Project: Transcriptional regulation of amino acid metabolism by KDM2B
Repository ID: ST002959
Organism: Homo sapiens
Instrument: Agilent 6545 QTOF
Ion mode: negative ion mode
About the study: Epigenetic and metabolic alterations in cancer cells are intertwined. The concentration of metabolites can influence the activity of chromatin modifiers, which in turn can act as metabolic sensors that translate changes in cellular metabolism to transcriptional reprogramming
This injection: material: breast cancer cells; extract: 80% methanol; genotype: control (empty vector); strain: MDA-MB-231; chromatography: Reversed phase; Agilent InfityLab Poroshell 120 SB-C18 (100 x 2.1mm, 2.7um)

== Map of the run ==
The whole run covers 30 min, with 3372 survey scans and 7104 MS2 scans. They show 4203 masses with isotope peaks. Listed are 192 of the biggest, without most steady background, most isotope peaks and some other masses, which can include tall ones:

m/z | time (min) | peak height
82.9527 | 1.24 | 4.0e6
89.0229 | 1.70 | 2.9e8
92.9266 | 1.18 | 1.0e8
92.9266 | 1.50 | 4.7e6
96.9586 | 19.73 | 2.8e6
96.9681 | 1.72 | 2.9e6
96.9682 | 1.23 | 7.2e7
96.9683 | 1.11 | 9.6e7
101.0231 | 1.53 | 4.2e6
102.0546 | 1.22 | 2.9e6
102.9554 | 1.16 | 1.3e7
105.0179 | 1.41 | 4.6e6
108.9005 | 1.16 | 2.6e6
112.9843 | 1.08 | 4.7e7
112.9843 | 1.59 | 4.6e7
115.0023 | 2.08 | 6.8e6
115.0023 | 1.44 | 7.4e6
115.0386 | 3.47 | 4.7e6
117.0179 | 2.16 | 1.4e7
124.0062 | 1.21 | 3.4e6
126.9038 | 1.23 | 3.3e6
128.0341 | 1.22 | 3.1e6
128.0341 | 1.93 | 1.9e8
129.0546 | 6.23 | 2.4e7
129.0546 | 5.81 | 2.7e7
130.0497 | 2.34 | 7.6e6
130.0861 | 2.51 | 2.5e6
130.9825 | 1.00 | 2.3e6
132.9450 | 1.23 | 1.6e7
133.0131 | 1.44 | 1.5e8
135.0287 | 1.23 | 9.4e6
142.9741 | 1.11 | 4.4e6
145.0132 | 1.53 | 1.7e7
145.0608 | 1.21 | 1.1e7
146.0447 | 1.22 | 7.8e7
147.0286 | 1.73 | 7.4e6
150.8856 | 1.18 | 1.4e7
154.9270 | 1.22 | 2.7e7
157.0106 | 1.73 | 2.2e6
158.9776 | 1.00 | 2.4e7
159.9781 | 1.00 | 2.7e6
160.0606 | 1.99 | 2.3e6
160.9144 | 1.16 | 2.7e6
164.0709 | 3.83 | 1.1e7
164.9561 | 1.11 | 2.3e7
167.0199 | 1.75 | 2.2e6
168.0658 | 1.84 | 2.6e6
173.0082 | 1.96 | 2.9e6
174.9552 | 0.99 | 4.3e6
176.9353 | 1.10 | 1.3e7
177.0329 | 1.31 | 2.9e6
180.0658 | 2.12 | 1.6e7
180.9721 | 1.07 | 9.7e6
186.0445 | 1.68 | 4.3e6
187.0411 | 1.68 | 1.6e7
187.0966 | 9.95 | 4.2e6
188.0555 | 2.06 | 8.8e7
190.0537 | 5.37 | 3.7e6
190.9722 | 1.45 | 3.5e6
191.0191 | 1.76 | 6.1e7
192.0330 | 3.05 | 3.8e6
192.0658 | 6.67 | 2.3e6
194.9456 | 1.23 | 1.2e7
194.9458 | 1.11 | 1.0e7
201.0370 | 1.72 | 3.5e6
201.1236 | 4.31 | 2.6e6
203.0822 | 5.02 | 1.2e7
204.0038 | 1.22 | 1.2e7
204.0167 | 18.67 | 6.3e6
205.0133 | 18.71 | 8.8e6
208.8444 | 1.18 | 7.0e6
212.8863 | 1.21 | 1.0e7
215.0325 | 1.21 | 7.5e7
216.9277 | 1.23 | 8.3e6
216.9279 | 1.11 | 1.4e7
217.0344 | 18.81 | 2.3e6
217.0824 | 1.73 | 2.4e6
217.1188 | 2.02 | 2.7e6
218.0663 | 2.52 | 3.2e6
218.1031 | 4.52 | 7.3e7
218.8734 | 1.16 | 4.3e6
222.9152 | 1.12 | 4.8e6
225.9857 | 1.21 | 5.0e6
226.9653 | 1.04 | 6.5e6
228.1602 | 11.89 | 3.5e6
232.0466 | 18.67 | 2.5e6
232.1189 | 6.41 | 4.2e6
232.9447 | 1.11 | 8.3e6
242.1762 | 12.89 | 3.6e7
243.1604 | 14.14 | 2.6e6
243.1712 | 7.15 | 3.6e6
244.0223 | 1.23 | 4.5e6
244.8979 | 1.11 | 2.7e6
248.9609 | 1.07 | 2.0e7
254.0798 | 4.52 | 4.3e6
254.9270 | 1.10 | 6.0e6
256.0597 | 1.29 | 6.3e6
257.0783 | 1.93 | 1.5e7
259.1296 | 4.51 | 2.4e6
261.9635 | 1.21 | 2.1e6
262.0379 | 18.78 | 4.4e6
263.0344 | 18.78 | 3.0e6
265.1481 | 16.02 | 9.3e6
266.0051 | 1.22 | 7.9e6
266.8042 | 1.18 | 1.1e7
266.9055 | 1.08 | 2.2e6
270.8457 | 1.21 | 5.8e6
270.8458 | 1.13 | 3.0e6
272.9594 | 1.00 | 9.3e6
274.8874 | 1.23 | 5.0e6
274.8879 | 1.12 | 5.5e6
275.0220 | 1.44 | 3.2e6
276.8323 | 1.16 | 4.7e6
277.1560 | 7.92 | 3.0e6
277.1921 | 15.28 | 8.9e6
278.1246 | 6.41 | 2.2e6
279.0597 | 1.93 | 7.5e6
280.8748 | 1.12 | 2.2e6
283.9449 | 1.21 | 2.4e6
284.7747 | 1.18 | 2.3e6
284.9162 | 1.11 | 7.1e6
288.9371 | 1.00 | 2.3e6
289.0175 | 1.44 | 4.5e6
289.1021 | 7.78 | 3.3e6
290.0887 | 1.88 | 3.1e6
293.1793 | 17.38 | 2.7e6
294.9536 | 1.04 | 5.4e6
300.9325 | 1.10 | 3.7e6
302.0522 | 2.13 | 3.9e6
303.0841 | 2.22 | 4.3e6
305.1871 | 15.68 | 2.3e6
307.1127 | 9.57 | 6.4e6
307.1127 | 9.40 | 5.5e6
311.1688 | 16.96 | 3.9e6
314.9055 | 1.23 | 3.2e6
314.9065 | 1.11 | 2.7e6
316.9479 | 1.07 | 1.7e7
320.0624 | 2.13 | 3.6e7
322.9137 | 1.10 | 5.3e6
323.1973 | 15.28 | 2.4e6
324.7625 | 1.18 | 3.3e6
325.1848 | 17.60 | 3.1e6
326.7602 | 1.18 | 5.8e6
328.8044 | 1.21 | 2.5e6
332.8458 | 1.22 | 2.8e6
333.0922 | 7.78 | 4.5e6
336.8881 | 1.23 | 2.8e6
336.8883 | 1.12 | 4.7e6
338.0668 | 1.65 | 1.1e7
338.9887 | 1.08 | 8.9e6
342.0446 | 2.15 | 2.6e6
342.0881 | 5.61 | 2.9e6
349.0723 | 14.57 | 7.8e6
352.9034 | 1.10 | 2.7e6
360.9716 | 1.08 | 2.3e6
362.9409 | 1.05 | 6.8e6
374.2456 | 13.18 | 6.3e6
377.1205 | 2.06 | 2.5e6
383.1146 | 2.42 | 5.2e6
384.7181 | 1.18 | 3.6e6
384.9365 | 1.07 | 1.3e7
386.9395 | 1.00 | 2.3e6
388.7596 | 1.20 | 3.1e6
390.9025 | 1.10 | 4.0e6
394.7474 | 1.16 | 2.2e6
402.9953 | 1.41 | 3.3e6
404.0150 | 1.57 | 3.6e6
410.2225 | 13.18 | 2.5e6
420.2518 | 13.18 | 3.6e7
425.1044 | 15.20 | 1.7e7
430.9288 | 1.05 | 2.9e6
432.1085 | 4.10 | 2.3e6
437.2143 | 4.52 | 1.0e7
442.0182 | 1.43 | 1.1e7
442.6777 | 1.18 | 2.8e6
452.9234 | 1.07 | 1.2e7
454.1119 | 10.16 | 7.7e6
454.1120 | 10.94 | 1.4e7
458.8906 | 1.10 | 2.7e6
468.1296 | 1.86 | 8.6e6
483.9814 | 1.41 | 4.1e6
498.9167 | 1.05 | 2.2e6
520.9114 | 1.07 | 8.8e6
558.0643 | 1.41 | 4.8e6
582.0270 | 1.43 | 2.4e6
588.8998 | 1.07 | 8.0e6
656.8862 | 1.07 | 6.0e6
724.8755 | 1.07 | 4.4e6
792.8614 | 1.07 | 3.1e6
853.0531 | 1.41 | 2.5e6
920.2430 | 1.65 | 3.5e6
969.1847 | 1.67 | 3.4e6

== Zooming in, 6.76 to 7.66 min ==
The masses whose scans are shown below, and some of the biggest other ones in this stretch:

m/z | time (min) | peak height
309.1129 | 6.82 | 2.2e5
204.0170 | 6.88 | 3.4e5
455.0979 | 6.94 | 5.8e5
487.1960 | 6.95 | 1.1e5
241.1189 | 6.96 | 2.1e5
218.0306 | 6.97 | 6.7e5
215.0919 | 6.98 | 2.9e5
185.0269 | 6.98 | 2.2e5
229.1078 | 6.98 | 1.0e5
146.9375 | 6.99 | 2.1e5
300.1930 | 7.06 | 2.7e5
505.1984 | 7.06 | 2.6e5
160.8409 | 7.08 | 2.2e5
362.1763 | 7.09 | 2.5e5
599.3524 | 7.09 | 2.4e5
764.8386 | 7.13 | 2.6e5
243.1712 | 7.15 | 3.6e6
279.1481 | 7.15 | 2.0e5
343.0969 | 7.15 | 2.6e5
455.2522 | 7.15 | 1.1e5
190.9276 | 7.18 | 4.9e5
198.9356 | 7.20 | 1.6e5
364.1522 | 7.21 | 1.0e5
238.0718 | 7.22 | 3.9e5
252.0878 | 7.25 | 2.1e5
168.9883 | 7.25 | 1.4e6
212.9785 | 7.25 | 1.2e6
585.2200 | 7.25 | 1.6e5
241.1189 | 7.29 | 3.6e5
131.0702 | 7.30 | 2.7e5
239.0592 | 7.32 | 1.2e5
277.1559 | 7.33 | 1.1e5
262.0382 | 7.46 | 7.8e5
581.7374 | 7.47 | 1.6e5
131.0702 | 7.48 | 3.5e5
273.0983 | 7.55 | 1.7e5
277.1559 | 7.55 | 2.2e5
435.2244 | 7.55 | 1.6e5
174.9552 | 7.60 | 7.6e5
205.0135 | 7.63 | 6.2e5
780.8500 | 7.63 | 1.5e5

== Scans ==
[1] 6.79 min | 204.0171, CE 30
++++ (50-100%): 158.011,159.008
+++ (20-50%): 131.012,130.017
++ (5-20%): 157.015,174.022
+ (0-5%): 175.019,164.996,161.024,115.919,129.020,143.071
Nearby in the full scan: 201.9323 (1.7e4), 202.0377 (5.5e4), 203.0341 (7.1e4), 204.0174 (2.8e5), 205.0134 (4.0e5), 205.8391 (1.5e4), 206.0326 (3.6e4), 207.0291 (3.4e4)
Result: Candidate ion formulas, none certain: C5H7N3O4P-, score 0.15. Mass differences fit CH2O2 to 158.011, C2H2O3 to 130.017.

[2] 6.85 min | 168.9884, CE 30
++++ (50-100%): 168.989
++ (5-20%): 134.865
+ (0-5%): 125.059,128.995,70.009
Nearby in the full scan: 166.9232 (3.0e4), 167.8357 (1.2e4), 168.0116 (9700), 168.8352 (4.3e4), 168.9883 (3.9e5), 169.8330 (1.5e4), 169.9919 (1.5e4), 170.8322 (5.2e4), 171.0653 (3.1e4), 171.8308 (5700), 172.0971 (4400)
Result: Reads as inorganic or metal-containing ion. A better scan would help confirm this.

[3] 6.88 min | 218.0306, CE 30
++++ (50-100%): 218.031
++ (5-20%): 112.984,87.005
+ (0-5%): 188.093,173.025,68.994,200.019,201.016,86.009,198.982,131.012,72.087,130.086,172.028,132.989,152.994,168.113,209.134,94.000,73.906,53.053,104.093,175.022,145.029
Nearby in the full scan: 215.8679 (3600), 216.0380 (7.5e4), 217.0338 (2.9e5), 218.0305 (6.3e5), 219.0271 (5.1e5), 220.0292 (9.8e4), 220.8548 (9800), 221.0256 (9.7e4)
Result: Mass differences fit H2O to 200.019.

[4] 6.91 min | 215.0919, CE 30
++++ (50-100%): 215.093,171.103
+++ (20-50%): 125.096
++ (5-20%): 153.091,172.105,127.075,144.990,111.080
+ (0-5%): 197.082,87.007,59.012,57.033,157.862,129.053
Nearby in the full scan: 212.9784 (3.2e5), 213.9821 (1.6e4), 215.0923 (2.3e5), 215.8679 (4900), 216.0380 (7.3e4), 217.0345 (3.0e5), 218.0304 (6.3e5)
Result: Unknown.

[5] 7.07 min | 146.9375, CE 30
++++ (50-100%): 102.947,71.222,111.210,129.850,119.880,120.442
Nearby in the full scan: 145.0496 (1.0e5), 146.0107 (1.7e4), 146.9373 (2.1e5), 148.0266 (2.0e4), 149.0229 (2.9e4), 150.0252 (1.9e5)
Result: Reads as inorganic or metal-containing ion. A better scan would help confirm this.

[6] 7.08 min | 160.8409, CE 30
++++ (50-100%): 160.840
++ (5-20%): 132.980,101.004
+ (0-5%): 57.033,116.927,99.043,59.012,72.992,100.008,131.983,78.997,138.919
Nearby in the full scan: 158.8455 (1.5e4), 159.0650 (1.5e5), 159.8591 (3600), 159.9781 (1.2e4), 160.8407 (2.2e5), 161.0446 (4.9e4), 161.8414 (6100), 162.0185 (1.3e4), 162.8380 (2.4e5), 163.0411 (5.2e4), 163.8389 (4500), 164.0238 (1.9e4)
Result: Reads as inorganic or metal-containing ion. A better scan would help confirm this.

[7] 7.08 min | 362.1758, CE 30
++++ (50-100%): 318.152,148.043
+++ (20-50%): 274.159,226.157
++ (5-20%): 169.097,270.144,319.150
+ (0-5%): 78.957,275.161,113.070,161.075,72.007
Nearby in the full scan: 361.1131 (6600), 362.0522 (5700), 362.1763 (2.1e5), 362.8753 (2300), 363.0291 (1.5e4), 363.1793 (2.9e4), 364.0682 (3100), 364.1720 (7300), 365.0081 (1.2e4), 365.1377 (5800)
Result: C15H28N3O5S-; most likely C15H29N3O5S as [M-H]-. No structure assigned.

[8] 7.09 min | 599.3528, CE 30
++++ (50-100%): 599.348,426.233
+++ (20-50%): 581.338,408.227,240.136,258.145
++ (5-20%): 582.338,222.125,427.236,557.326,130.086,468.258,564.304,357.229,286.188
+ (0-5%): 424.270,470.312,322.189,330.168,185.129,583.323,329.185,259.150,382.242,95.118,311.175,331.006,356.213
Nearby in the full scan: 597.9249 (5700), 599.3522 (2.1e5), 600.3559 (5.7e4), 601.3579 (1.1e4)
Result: Ion formula probably C26H47N8O8-.
Fragment ions:
  m/z 599.348 C26H47N8O8- precursor
  m/z 581.338 C26H45N8O7- (loss of H2O)
  m/z 557.326 C25H45N6O8- (loss of CH2N2)
  m/z 426.233 C19H32N5O6-
  m/z 424.270 C24H34N5O2-
  m/z 356.213 C12H30N5O7-
  m/z 330.168 C19H24NO4-
  m/z 329.185 C19H25N2O3-
  m/z 322.189 C20H24N3O-
  m/z 311.175 C19H23N2O2-
  m/z 222.125 C13H18O3-•
  m/z 185.129 C9H17N2O2-
  m/z 130.086 C6H12NO2-

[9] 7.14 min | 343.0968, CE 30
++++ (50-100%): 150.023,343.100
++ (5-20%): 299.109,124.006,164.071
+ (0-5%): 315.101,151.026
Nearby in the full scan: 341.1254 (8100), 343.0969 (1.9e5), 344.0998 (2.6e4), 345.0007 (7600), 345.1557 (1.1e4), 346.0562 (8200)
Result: Candidate ion formulas, none certain: C16H16N4O3P-, score 0.12.

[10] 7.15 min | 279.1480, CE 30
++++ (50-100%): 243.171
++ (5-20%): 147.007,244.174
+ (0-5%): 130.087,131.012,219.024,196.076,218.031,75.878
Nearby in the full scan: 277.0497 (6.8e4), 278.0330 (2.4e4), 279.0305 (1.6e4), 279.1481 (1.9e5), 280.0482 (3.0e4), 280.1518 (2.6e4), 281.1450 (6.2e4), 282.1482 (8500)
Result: Composition C12H24ClN2O3-; not identified further. This ion alone may not settle the call.

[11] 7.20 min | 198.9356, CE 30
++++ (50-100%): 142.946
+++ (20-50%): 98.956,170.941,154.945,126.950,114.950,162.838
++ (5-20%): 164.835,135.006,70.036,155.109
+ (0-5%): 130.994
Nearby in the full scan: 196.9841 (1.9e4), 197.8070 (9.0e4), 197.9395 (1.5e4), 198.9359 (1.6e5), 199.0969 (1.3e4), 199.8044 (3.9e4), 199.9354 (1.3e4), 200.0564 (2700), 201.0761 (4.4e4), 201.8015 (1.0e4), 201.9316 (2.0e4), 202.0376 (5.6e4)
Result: Reads as inorganic or metal-containing ion.

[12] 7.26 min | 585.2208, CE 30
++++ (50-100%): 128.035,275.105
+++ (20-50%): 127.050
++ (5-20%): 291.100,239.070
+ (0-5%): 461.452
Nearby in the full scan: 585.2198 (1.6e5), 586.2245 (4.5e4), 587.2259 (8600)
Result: C28H33N4O10-; most likely C28H34N4O10 as [M-H]-. No structure assigned.
Fragment ions:
  m/z 291.100 C19H15O3-
  m/z 275.105 C19H15O2-
  m/z 239.070 C15H11O3-
  m/z 128.035 C5H6NO3-
  m/z 127.050 C5H7N2O2-

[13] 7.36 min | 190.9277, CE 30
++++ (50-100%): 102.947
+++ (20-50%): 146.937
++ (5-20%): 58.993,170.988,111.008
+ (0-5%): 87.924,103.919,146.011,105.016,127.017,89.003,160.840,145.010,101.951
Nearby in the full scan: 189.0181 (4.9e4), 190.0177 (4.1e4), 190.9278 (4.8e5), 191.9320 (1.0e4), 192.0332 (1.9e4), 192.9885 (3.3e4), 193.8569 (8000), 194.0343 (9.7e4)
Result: Reads as inorganic or metal-containing ion.

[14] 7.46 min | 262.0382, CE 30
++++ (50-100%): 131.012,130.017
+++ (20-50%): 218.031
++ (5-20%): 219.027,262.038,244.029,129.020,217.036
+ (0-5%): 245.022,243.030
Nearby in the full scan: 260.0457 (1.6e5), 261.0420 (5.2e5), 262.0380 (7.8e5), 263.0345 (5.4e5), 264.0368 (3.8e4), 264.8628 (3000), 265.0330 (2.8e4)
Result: Reads as metal adduct ion.

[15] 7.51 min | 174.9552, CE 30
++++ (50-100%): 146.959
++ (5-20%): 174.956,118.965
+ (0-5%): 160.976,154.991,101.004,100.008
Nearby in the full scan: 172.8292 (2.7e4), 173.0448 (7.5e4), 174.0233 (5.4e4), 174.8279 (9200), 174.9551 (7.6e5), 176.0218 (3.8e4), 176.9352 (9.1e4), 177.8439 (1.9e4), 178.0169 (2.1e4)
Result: Reads as inorganic or metal-containing ion. A better scan would help confirm this.

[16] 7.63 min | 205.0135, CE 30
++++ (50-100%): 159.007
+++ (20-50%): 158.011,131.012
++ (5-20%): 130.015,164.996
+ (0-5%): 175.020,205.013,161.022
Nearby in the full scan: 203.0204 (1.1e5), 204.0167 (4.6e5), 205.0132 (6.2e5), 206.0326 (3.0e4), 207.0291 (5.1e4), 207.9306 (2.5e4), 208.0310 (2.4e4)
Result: Candidate ion formulas, none certain: C5H6ClN4O3-, score 0.80. Mass differences fit CH2O2 to 159.007, C2H2O3 to 131.012.

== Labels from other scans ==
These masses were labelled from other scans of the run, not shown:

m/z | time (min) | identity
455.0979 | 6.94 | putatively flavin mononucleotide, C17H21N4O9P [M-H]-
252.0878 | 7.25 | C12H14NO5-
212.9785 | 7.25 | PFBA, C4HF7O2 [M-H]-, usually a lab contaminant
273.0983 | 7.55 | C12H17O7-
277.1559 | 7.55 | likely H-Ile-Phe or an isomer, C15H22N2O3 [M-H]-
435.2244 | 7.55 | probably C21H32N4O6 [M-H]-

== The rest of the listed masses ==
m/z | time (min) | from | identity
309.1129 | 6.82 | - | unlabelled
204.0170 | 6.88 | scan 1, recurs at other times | unlabelled (perhaps background, or a peak's tail)
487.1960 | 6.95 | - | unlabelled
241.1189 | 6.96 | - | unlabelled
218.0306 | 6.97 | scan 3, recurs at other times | unlabelled (perhaps background, or a peak's tail)
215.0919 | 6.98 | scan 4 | unlabelled
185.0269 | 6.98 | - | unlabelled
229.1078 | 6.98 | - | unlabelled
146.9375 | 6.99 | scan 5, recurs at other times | probably an inorganic or metal-containing ion (perhaps background, or a peak's tail)
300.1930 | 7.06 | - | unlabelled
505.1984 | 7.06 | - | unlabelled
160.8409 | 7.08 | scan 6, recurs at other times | probably an inorganic or metal-containing ion (perhaps background, or a peak's tail)
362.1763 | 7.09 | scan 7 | probably C15H29N3O5S [M-H]-
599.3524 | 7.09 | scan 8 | tentatively C26H47N8O8-
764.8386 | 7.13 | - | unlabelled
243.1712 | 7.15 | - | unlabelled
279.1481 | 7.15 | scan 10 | probably C12H24ClN2O3-
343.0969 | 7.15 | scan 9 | unlabelled
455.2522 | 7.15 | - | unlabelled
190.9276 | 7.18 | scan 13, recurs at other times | probably an inorganic or metal-containing ion (perhaps background, or a peak's tail)
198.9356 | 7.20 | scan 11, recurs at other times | probably an inorganic or metal-containing ion (perhaps background, or a peak's tail)
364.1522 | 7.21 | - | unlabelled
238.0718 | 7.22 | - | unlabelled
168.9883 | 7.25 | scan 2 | probably an inorganic or metal-containing ion
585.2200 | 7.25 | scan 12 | probably C28H34N4O10 [M-H]-
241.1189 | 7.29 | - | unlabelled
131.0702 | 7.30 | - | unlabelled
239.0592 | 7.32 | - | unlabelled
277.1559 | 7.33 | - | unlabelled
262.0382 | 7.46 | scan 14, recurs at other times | probably a metal adduct ion (perhaps background, or a peak's tail)
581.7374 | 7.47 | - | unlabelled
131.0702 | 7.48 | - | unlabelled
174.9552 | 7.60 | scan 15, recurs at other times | probably an inorganic or metal-containing ion (perhaps background, or a peak's tail)
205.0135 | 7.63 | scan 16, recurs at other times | unlabelled (perhaps background, or a peak's tail)
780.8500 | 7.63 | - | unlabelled